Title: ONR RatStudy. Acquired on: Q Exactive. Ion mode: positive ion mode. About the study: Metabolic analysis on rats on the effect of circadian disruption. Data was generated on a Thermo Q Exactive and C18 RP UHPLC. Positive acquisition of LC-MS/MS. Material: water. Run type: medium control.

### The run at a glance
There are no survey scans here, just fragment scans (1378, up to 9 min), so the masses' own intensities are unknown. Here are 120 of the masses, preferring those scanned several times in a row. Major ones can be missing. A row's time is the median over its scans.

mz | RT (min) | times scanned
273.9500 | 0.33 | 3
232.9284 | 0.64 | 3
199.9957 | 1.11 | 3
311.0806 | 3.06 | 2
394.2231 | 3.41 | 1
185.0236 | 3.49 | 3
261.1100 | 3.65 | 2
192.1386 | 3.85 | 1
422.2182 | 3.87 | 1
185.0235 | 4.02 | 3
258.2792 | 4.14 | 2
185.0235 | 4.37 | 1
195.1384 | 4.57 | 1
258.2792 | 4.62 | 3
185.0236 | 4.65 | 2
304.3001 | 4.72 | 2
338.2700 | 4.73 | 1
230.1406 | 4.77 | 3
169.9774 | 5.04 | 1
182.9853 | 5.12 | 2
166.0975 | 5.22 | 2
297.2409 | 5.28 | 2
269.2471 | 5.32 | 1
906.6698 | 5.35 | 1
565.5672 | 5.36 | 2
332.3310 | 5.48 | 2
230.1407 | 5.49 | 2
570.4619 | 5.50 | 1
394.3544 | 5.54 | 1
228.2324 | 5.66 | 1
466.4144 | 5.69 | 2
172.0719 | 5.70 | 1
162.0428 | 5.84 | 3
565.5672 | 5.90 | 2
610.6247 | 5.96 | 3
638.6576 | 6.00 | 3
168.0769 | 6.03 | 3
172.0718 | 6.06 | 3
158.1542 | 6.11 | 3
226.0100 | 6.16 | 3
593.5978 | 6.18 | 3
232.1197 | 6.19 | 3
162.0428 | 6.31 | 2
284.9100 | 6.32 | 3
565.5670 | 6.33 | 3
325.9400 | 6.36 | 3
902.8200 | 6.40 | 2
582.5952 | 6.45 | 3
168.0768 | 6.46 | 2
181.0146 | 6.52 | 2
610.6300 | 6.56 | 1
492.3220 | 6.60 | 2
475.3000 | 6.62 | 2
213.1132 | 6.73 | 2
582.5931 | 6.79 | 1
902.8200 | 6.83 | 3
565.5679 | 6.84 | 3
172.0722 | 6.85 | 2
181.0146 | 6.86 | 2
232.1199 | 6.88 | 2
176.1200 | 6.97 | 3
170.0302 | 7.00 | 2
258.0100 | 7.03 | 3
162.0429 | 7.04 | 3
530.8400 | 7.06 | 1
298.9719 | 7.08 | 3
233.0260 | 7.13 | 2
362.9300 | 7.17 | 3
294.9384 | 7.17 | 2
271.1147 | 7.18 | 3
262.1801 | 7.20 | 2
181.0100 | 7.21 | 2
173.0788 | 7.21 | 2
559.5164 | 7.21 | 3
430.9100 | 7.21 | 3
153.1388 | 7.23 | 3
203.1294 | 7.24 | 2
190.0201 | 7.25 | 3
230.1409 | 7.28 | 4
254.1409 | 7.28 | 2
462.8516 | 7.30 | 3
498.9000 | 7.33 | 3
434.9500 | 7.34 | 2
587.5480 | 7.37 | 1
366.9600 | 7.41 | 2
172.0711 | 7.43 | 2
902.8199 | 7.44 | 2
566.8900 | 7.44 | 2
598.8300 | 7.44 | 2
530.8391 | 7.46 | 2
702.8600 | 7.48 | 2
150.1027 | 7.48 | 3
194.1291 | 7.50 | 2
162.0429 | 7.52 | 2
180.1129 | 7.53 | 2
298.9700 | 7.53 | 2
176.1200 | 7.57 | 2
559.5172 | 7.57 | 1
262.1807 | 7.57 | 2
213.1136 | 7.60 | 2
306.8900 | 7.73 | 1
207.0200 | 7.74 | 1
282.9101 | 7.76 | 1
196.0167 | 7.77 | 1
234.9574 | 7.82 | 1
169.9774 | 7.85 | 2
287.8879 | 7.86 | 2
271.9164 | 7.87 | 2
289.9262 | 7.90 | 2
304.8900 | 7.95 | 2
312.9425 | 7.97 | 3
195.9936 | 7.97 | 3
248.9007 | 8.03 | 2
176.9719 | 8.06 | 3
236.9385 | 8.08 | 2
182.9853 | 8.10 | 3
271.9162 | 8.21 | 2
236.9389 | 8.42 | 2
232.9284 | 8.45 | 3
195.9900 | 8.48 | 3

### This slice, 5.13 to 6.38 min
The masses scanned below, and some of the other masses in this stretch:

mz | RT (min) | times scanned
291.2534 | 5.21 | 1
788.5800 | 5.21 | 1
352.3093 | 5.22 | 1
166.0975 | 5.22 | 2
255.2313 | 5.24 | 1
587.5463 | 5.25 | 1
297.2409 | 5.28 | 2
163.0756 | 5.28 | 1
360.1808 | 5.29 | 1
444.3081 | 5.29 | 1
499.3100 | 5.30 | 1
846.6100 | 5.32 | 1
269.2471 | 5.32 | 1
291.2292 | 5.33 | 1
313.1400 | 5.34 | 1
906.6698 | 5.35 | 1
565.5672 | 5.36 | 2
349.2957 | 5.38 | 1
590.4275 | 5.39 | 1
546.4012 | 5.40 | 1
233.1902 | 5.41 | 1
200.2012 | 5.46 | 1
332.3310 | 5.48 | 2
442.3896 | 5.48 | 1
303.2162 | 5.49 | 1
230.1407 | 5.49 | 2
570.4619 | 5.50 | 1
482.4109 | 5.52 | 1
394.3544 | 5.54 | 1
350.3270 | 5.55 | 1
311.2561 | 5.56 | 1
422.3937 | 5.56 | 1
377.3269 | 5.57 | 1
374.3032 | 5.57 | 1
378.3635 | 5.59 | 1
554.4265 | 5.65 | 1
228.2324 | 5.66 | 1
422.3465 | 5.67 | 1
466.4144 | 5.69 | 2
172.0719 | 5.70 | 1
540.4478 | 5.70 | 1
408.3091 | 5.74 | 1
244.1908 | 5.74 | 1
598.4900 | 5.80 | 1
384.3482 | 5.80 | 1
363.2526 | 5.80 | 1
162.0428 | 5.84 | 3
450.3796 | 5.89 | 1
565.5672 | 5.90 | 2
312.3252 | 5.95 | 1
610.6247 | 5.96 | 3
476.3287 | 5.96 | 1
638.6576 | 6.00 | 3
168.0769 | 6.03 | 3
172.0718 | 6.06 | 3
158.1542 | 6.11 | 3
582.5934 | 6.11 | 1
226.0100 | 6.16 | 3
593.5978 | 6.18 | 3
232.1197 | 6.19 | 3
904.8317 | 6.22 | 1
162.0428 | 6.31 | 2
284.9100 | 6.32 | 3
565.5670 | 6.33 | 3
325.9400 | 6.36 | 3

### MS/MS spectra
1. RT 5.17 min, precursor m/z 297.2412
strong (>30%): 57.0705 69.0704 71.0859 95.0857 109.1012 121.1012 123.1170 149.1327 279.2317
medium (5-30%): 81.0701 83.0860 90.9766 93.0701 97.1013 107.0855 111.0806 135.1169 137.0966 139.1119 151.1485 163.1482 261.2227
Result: Best ion formula, uncertain: C18H33O3+. This scan alone may not settle the call. (p = 0.85).
Peak formulas, by exact mass: 279.2317 = C18H31O2+ (loss of H2O) | 261.2227 = C18H29O+ (loss of 2 H2O) | 163.1482 = C12H19+ (loss of C6H14O3) | 151.1485 = C11H19+ (loss of C7H14O3) | 149.1327 = C11H17+ (loss of C7H16O3) | 139.1119 = C9H15O+ (loss of C9H18O2) | 137.0966 = C9H13O+ (loss of C9H20O2) | 135.1169 = C10H15+ (loss of C8H18O3) | 123.1170 = C9H15+ (loss of C9H18O3) | 121.1012 = C9H13+ (loss of C9H20O3) | 111.0806 = C7H11O+ (loss of C11H22O2) | 109.1012 = C8H13+ (loss of C10H20O3) | 107.0855 = C8H11+ (loss of C10H22O3) | 97.1013 = C7H13+ | 95.0857 = C7H11+ | 93.0701 = C7H9+ | 83.0860 = C6H11+ | 81.0701 = C6H9+ | 71.0859 = C5H11+ | 69.0704 = C5H9+ | 57.0705 = C4H9+

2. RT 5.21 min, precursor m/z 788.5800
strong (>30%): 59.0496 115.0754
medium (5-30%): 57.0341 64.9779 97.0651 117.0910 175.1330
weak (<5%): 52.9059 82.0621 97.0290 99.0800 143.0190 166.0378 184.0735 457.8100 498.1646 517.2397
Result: By mass alone: 97.0651 C6H9O+, 59.0496 C3H7O+, 57.0341 C3H5O+.

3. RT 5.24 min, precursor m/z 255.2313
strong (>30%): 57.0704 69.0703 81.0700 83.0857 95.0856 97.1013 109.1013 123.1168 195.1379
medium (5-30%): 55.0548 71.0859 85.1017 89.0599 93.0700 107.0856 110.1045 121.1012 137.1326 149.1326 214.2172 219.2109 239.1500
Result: Composition C16H31O2+; not identified further. (p = 1.00). Class: Fatty Acyls.
Peak formulas, by exact mass: 219.2109 = C16H27+ (loss of 2 H2O) | 137.1326 = C10H17+ (loss of C6H14O2) | 123.1168 = C9H15+ (loss of C7H16O2) | 121.1012 = C9H13+ | 109.1013 = C8H13+ (loss of C8H18O2) | 107.0856 = C8H11+ | 97.1013 = C7H13+ (loss of C9H18O2) | 95.0856 = C7H11+ (loss of C9H20O2) | 93.0700 = C7H9+ | 85.1017 = C6H13+ (loss of C10H18O2) | 83.0857 = C6H11+ (loss of C10H20O2) | 81.0700 = C6H9+ (loss of C10H22O2) | 71.0859 = C5H11+ (loss of C11H20O2) | 69.0703 = C5H9+ (loss of C11H22O2) | 57.0704 = C4H9+ (loss of C12H22O2) | 55.0548 = C4H7+

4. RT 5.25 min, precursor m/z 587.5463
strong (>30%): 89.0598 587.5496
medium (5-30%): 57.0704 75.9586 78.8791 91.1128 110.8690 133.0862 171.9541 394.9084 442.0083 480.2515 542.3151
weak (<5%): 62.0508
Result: By mass alone: 133.0862 C6H13O3+, 89.0598 C4H9O2+, 57.0704 C4H9+. Often a marker: 133.0862 (polyethylene glycol unit), 89.0598 (polyethylene glycol unit); isomers are possible.

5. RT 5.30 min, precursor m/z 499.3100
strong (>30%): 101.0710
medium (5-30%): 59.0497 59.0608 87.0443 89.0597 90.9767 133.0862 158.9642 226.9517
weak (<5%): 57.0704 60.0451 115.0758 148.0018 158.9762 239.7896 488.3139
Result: By mass alone: 133.0862 C6H13O3+, 101.0710 C4H9N2O+, 89.0597 C4H9O2+, 87.0443 C4H7O2+, 59.0608 C2H7N2+, 59.0497 C3H7O+. Often a marker: 89.0597 (polyethylene glycol unit); isomers are possible.

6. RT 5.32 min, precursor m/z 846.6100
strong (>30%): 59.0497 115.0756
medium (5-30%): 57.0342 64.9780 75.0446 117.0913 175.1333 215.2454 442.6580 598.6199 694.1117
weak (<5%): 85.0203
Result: Best ion formula, uncertain: C42H88NO15+. (p = 0.61). Class: Organooxygen compounds.
Ranked candidates for C42H84O15 [M+NH4]+: CC(O)COC(C)COC(C)COC(C)COC(C)COC(C)COC(C)COC(C)COC(C)COC(C)COC(C)COC(C)COC(C)COCC1CO1 (in silico), p=7% | CC(CO)OCC(C)OCC(C)OCC(C)OCC(C)OCC(C)OCC(C)OCC(C)OCC(C)OCC(C)OCC(C)OCC(C)OCC(C)OCC1CO1 (in silico), p=3% | something else, p=90%
Peak formulas, by exact mass: 175.1333 = C9H19O3+ | 117.0913 = C6H13O2+ | 115.0756 = C6H11O2+ | 75.0446 = C3H7O2+ | 59.0497 = C3H7O+ | 57.0342 = C3H5O+

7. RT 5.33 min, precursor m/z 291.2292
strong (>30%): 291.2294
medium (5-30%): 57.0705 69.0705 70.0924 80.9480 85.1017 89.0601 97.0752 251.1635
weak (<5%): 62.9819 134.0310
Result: Best ion formula, uncertain: C17H32NaO2+. This ion alone may not settle the call. (p = 0.66).
Peak formulas, by exact mass: 291.2294 = C17H32NaO2+ precursor | 85.1017 = C6H13+ | 69.0705 = C5H9+ | 57.0705 = C4H9+

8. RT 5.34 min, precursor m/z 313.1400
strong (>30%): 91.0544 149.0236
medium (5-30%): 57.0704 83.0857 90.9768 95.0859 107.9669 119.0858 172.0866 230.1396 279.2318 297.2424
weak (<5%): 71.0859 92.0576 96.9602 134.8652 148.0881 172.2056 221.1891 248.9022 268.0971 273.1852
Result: Best ion formula, uncertain: C14H21N2O6+. The call may need more than this one scan. (p = 0.74).
Peak formulas, by exact mass: 230.1396 = C11H20NO4+ (loss of C3HNO2) | 149.0236 = C8H5O3+ (loss of C6H16N2O3) | 119.0858 = C9H11+ (loss of C5H10N2O6) | 95.0859 = C7H11+ | 91.0544 = C7H7+ | 83.0857 = C6H11+ | 71.0859 = C5H11+ | 57.0704 = C4H9+

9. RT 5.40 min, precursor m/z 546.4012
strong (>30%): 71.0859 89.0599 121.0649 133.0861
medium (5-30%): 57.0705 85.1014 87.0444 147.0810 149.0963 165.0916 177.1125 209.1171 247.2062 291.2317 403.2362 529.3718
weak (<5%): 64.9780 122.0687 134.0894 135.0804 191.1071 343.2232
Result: Tentatively CCCCCCCCCc1ccc(OCCOCCOCCOCCOCCOCCOCCO)cc1 or a related isomer (C29H52O8, [M+NH4]+). (p = 0.52). Class: Benzene and substituted derivatives.
Ranked candidates for C29H52O8 [M+NH4]+: CCCCCCCCCc1ccc(OCCOCCOCCOCCOCCOCCOCCO)cc1, p=22% | CCCCCCC(C)(C)c1ccc(OCCOCCOCCOCCOCCOCCOCCO)cc1, p=18% | something else, p=60%
Peak formulas, by exact mass: 529.3718 = C29H53O8+ (loss of NH3) | 291.2317 = C19H31O2+ | 247.2062 = C17H27O+ | 209.1171 = C12H17O3+ | 165.0916 = C10H13O2+ | 149.0963 = C10H13O+ | 147.0810 = C10H11O+ | 121.0649 = C8H9O+ | 87.0444 = C4H7O2+ | 85.1014 = C6H13+ | 71.0859 = C5H11+ | 57.0705 = C4H9+

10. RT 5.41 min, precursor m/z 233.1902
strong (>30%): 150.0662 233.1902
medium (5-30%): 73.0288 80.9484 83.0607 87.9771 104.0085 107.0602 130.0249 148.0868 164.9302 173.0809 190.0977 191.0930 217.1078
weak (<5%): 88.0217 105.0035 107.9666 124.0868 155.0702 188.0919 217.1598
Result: Best ion formula, uncertain: C16H25O+. This ion alone may not settle the call. Some main peaks are unassigned, so the spectrum may be mixed.

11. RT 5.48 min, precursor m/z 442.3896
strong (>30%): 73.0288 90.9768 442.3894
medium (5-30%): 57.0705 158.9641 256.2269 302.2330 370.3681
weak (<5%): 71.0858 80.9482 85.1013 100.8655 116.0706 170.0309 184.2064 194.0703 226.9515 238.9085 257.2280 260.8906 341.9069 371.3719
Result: By mass alone: 85.1013 C6H13+, 73.0288 C3H5O2+, 71.0858 C5H11+, 57.0705 C4H9+.

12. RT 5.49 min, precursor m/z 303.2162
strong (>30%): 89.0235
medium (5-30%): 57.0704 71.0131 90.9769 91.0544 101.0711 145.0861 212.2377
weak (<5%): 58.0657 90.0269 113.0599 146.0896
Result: [M+H]+ of C16H30O5; best candidate, uncertain: dibutyl 2-butoxybutanedioate, CCCCOC(=O)CC(OCCCC)C(=O)OCCCC. (p = 0.58).
Ranked candidates for C16H30O5 [M+H]+: dibutyl 2-butoxybutanedioate, CCCCOC(=O)CC(OCCCC)C(=O)OCCCC, p=58% | bis(2-methylpropyl) 2-(2-methylpropoxy)butanedioate, CC(C)COC(=O)CC(OCC(C)C)C(=O)OCC(C)C, p=9% | something else, p=33%
Peak formulas, by exact mass: 145.0861 = C7H13O3+ (loss of C9H18O2) | 91.0544 = C7H7+ | 89.0235 = C3H5O3+ | 71.0131 = C3H3O2+ | 57.0704 = C4H9+

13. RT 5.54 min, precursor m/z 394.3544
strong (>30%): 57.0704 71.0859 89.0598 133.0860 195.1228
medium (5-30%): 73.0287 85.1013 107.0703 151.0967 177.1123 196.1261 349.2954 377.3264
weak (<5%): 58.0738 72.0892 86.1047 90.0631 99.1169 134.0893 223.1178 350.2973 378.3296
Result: C21H48NO5+; most likely C21H44O5 as [M+NH4]+. No structure assigned. (p = 0.86). Class: Organooxygen compounds.
Peak formulas, by exact mass: 377.3264 = C21H45O5+ (loss of NH3) | 349.2954 = C19H41O5+ (loss of C2H7N) | 195.1228 = C8H19O5+ (loss of C13H29N) | 151.0967 = C6H15O4+ | 107.0703 = C4H11O3+ | 85.1013 = C6H13+ | 73.0287 = C3H5O2+ | 71.0859 = C5H11+ | 57.0704 = C4H9+

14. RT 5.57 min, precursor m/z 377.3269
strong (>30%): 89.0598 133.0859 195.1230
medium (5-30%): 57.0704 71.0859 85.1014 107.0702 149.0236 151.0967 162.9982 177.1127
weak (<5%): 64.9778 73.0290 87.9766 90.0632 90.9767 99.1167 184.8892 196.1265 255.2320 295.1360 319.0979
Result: Elutes with scan 13, and together they fit one molecule, C21H44O5, as [M+NH4]+ there and [M+H]+ here. Tentatively 2-[2-[2-(2-tridecoxyethoxy)ethoxy]ethoxy]ethanol, CCCCCCCCCCCCCOCCOCCOCCOCCO or a related isomer (C21H44O5, [M+H]+). (p = 0.58). Class: Organooxygen compounds.
Peak formulas, by exact mass: 195.1230 = C8H19O5+ (loss of C13H26) | 151.0967 = C6H15O4+ | 107.0702 = C4H11O3+ | 85.1014 = C6H13+ | 71.0859 = C5H11+ | 57.0704 = C4H9+

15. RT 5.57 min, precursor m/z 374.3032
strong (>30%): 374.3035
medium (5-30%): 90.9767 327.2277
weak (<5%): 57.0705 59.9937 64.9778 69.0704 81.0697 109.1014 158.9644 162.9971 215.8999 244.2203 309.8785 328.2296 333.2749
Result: Composition C22H41NNaO2+; not identified further. This ion alone may not settle the call.

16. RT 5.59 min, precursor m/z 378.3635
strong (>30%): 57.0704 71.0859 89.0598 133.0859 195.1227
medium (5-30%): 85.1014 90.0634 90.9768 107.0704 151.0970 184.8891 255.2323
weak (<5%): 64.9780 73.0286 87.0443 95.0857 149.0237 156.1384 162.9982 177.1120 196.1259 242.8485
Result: By mass alone: 107.0704 C4H11O3+, 89.0598 C4H9O2+, 85.1014 C6H13+, 71.0859 C5H11+, 57.0704 C4H9+. Often a marker: 89.0598 (polyethylene glycol unit); isomers are possible.

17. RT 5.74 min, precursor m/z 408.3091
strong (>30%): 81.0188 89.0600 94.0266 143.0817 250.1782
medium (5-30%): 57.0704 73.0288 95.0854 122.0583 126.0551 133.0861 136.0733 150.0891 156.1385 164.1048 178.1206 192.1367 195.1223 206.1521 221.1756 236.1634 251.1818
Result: Best ion formula, uncertain: C22H43NNaO4+. (p = 0.67).
Peak formulas, by exact mass: 250.1782 = C13H25NNaO2+ (loss of C9H18O2) | 236.1634 = C12H23NNaO2+ (loss of C10H20O2) | 221.1756 = C11H25O4+ (loss of C11H18NNa) | 206.1521 = C11H21NNaO+ | 192.1367 = C10H19NNaO+ | 178.1206 = C9H17NNaO+ | 164.1048 = C8H15NNaO+ | 156.1385 = C9H18NO+ | 150.0891 = C7H13NNaO+ | 136.0733 = C6H11NNaO+ | 126.0551 = C6H8NO2+ | 122.0583 = C5H9NNaO+ | 95.0854 = C7H11+ | 94.0266 = C3H5NNaO+ | 73.0288 = C3H5O2+ | 57.0704 = C4H9+

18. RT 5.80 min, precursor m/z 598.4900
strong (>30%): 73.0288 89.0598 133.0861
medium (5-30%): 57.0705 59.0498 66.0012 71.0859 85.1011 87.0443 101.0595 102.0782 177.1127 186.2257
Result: Tentatively CCCCCCCCCCCCCCCOCCOCCOCCOCCOCCOCCOCCOCCO or a related isomer (C31H64O9, [M+NH4]+). (p = 0.61). Class: Organooxygen compounds.
Peak formulas, by exact mass: 101.0595 = C5H9O2+ | 87.0443 = C4H7O2+ | 85.1011 = C6H13+ | 73.0288 = C3H5O2+ | 71.0859 = C5H11+ | 59.0498 = C3H7O+ | 57.0705 = C4H9+

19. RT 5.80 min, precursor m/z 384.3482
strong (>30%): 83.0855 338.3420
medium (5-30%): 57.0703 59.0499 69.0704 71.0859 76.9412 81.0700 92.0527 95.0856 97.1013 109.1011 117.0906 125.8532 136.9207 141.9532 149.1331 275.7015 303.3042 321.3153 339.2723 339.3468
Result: C23H46NO3+; most likely C23H45NO3 as [M+H]+. No structure assigned. This scan alone may not settle the call. (p = 0.88).
Peak formulas, by exact mass: 338.3420 = C22H44NO+ (loss of CH2O2) | 321.3153 = C22H41O+ (loss of CH5NO2) | 303.3042 = C22H39+ | 149.1331 = C11H17+ | 117.0906 = C6H13O2+ | 109.1011 = C8H13+ | 97.1013 = C7H13+ | 95.0856 = C7H11+ | 83.0855 = C6H11+ | 81.0700 = C6H9+ | 71.0859 = C5H11+ | 69.0704 = C5H9+ | 59.0499 = C3H7O+ | 57.0703 = C4H9+

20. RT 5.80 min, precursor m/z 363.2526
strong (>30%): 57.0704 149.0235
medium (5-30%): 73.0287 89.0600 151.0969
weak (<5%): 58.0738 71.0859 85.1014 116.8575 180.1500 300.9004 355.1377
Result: Tentatively Diheptyl phthalate, CCCCCCCOC(=O)c1ccccc1C(=O)OCCCCCCC or a related isomer (C22H34O4, [M+H]+). (p = 0.63). Class: Benzene and substituted derivatives.
Peak formulas, by exact mass: 151.0969 = C6H15O4+ | 149.0235 = C8H5O3+ | 73.0287 = C3H5O2+ | 57.0704 = C4H9+

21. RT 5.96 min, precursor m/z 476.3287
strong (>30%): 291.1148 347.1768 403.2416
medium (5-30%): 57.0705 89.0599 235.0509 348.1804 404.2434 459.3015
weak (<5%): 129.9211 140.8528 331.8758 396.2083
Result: [M+NH4]+ of C28H43O3P; best candidate, uncertain: bis(2,4-ditert-butylphenyl) hydrogen phosphite, CC(C)(C)c1ccc(OP(O)Oc2ccc(C(C)(C)C)cc2C(C)(C)C)c(C(C)(C)C)c1. (p = 0.58). Class: Benzene and substituted derivatives.
Ranked candidates for C28H43O3P [M+NH4]+: bis(2,4-ditert-butylphenyl) hydrogen phosphite, CC(C)(C)c1ccc(OP(O)Oc2ccc(C(C)(C)C)cc2C(C)(C)C)c(C(C)(C)C)c1, p=58% | something else, p=42%
Peak formulas, by exact mass: 459.3015 = C28H44O3P+ (loss of NH3) | 403.2416 = C24H36O3P+ (loss of C4H11N) | 347.1768 = C20H28O3P+ (loss of C8H19N) | 291.1148 = C16H20O3P+ (loss of C12H27N) | 235.0509 = C12H12O3P+ | 57.0705 = C4H9+

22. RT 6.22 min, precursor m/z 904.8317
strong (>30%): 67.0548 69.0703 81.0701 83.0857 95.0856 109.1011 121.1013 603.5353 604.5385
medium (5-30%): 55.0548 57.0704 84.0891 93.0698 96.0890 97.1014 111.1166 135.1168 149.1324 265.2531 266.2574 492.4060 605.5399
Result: Composition C57H110NO6+; not identified further. (p = 1.00). Class: Glycerolipids.
Peak formulas, by exact mass: 603.5353 = C39H71O4+ | 492.4060 = C30H54NO4+ | 265.2531 = C18H33O+ | 149.1324 = C11H17+ | 135.1168 = C10H15+ | 121.1013 = C9H13+ | 111.1166 = C8H15+ | 109.1011 = C8H13+ | 97.1014 = C7H13+ | 95.0856 = C7H11+ | 93.0698 = C7H9+ | 83.0857 = C6H11+ | 81.0701 = C6H9+ | 69.0703 = C5H9+ | 67.0548 = C5H7+ | 57.0704 = C4H9+ | 55.0548 = C4H7+

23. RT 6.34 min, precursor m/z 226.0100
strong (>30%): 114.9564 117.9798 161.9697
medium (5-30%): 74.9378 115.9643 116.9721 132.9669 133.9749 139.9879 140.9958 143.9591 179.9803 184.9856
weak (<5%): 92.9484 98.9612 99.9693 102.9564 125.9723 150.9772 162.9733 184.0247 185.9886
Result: Reads as inorganic or metal-containing ion. (p = 0.80)

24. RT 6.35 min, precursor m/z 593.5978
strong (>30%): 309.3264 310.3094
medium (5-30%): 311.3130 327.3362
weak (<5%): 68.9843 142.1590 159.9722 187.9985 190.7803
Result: [M+H]+ of C38H76N2O2; probably CCCCCCCCCCCCCCCCCC(=O)NCCNC(=O)CCCCCCCCCCCCCCCCC or a near isomer. (p = 0.75). Class: Fatty Acyls.
Peak formulas, by exact mass: 327.3362 = C20H43N2O+ | 310.3094 = C20H40NO+ | 309.3264 = C20H41N2+

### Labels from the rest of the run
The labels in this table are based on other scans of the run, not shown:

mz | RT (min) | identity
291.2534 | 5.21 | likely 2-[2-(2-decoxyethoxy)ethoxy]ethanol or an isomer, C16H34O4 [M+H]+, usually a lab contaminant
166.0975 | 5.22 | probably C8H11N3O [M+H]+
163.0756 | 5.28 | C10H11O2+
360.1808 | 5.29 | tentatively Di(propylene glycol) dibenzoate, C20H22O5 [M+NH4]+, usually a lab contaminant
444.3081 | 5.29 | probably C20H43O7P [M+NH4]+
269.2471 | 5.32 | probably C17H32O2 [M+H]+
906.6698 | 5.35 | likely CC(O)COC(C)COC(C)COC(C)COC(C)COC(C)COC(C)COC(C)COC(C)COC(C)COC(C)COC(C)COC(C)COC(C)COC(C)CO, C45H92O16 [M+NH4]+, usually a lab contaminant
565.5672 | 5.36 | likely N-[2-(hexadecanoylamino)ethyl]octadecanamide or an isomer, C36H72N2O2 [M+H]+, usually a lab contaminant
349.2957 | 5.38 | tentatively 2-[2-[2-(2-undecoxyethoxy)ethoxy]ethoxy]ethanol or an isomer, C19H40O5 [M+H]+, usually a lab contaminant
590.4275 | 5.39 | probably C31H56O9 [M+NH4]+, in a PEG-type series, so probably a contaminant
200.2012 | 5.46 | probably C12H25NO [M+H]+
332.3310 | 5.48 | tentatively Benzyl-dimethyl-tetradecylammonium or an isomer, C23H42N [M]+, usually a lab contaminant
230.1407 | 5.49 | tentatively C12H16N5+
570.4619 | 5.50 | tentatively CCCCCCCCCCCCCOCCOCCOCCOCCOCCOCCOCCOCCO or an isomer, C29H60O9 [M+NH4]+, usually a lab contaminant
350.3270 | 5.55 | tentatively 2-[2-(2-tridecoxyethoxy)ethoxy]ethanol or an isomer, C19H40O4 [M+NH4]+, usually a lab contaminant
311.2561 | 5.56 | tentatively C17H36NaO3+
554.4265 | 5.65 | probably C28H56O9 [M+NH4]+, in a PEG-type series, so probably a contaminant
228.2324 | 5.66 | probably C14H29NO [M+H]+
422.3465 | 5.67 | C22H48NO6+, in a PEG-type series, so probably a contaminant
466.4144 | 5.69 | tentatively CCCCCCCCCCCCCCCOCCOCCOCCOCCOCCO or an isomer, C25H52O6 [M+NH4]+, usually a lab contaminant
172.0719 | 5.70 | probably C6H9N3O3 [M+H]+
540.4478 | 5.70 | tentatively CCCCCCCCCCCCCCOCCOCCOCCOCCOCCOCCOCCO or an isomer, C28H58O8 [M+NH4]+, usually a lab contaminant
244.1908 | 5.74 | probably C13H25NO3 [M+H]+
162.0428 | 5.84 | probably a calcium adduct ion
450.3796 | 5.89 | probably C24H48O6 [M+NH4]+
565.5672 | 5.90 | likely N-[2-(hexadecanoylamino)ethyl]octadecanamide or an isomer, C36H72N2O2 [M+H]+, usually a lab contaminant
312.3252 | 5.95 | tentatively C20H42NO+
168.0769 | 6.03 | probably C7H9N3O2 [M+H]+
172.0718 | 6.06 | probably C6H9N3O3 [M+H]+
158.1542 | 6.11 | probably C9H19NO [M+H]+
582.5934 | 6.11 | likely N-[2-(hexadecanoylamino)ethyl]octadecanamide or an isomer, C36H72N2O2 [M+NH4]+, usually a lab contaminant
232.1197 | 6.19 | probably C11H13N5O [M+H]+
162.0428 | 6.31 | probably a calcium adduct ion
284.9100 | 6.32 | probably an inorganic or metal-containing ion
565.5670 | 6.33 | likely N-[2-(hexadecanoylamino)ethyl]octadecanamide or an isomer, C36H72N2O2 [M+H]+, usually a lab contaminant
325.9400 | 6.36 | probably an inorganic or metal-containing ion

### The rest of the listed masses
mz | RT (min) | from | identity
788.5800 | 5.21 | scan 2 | unlabelled
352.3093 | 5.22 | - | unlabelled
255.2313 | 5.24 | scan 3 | C16H31O2+
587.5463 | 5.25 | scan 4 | unlabelled
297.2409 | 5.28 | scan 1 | tentatively C18H33O3+
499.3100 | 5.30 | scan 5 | unlabelled
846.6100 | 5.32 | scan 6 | tentatively C42H88NO15+
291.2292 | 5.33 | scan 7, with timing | probably [M+Na]+ of the molecule that gives 269.2471 (C17H32O2)
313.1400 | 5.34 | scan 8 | tentatively C14H21N2O6+
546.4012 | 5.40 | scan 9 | tentatively CCCCCCCCCc1ccc(OCCOCCOCCOCCOCCOCCOCCO)cc1 or an isomer, C29H52O8 [M+NH4]+, usually a lab contaminant
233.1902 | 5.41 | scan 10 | tentatively C16H25O+ (the spectrum may be mixed)
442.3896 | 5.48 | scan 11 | unlabelled
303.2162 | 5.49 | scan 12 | tentatively dibutyl 2-butoxybutanedioate, C16H30O5 [M+H]+, usually a lab contaminant
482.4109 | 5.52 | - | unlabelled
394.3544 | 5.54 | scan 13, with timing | probably [M+NH4]+ of the molecule that gives 377.3269 (C21H44O5), usually a lab contaminant
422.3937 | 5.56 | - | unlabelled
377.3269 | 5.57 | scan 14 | tentatively 2-[2-[2-(2-tridecoxyethoxy)ethoxy]ethoxy]ethanol or an isomer, C21H44O5 [M+H]+, usually a lab contaminant
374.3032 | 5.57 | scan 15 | probably C22H41NNaO2+
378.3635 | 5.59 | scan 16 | unlabelled
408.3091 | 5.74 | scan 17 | tentatively C22H43NNaO4+
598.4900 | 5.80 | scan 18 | tentatively CCCCCCCCCCCCCCCOCCOCCOCCOCCOCCOCCOCCOCCO or an isomer, C31H64O9 [M+NH4]+, usually a lab contaminant
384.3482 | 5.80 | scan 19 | probably C23H45NO3 [M+H]+
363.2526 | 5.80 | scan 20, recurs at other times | tentatively Diheptyl phthalate or an isomer, C22H34O4 [M+H]+, usually a lab contaminant (perhaps background, or a peak's tail)
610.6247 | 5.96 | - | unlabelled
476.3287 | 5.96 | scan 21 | tentatively bis(2,4-ditert-butylphenyl) hydrogen phosphite, C28H43O3P [M+NH4]+, usually a lab contaminant
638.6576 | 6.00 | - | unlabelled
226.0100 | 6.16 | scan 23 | probably an inorganic or metal-containing ion
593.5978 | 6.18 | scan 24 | likely CCCCCCCCCCCCCCCCCC(=O)NCCNC(=O)CCCCCCCCCCCCCCCCC or an isomer, C38H76N2O2 [M+H]+, usually a lab contaminant
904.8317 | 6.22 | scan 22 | C57H110NO6+

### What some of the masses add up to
- At 5.32 min, 2 masses probably come from one molecule, C17H32O2: 269.2471 [M+H]+ and 291.2292 [M+Na]+.
- At 5.57 min, 2 masses probably come from one molecule, tentatively 2-[2-[2-(2-tridecoxyethoxy)ethoxy]ethoxy]ethanol or an isomer (C21H44O5), usually a lab contaminant: 377.3269 [M+H]+ and 394.3544 [M+NH4]+.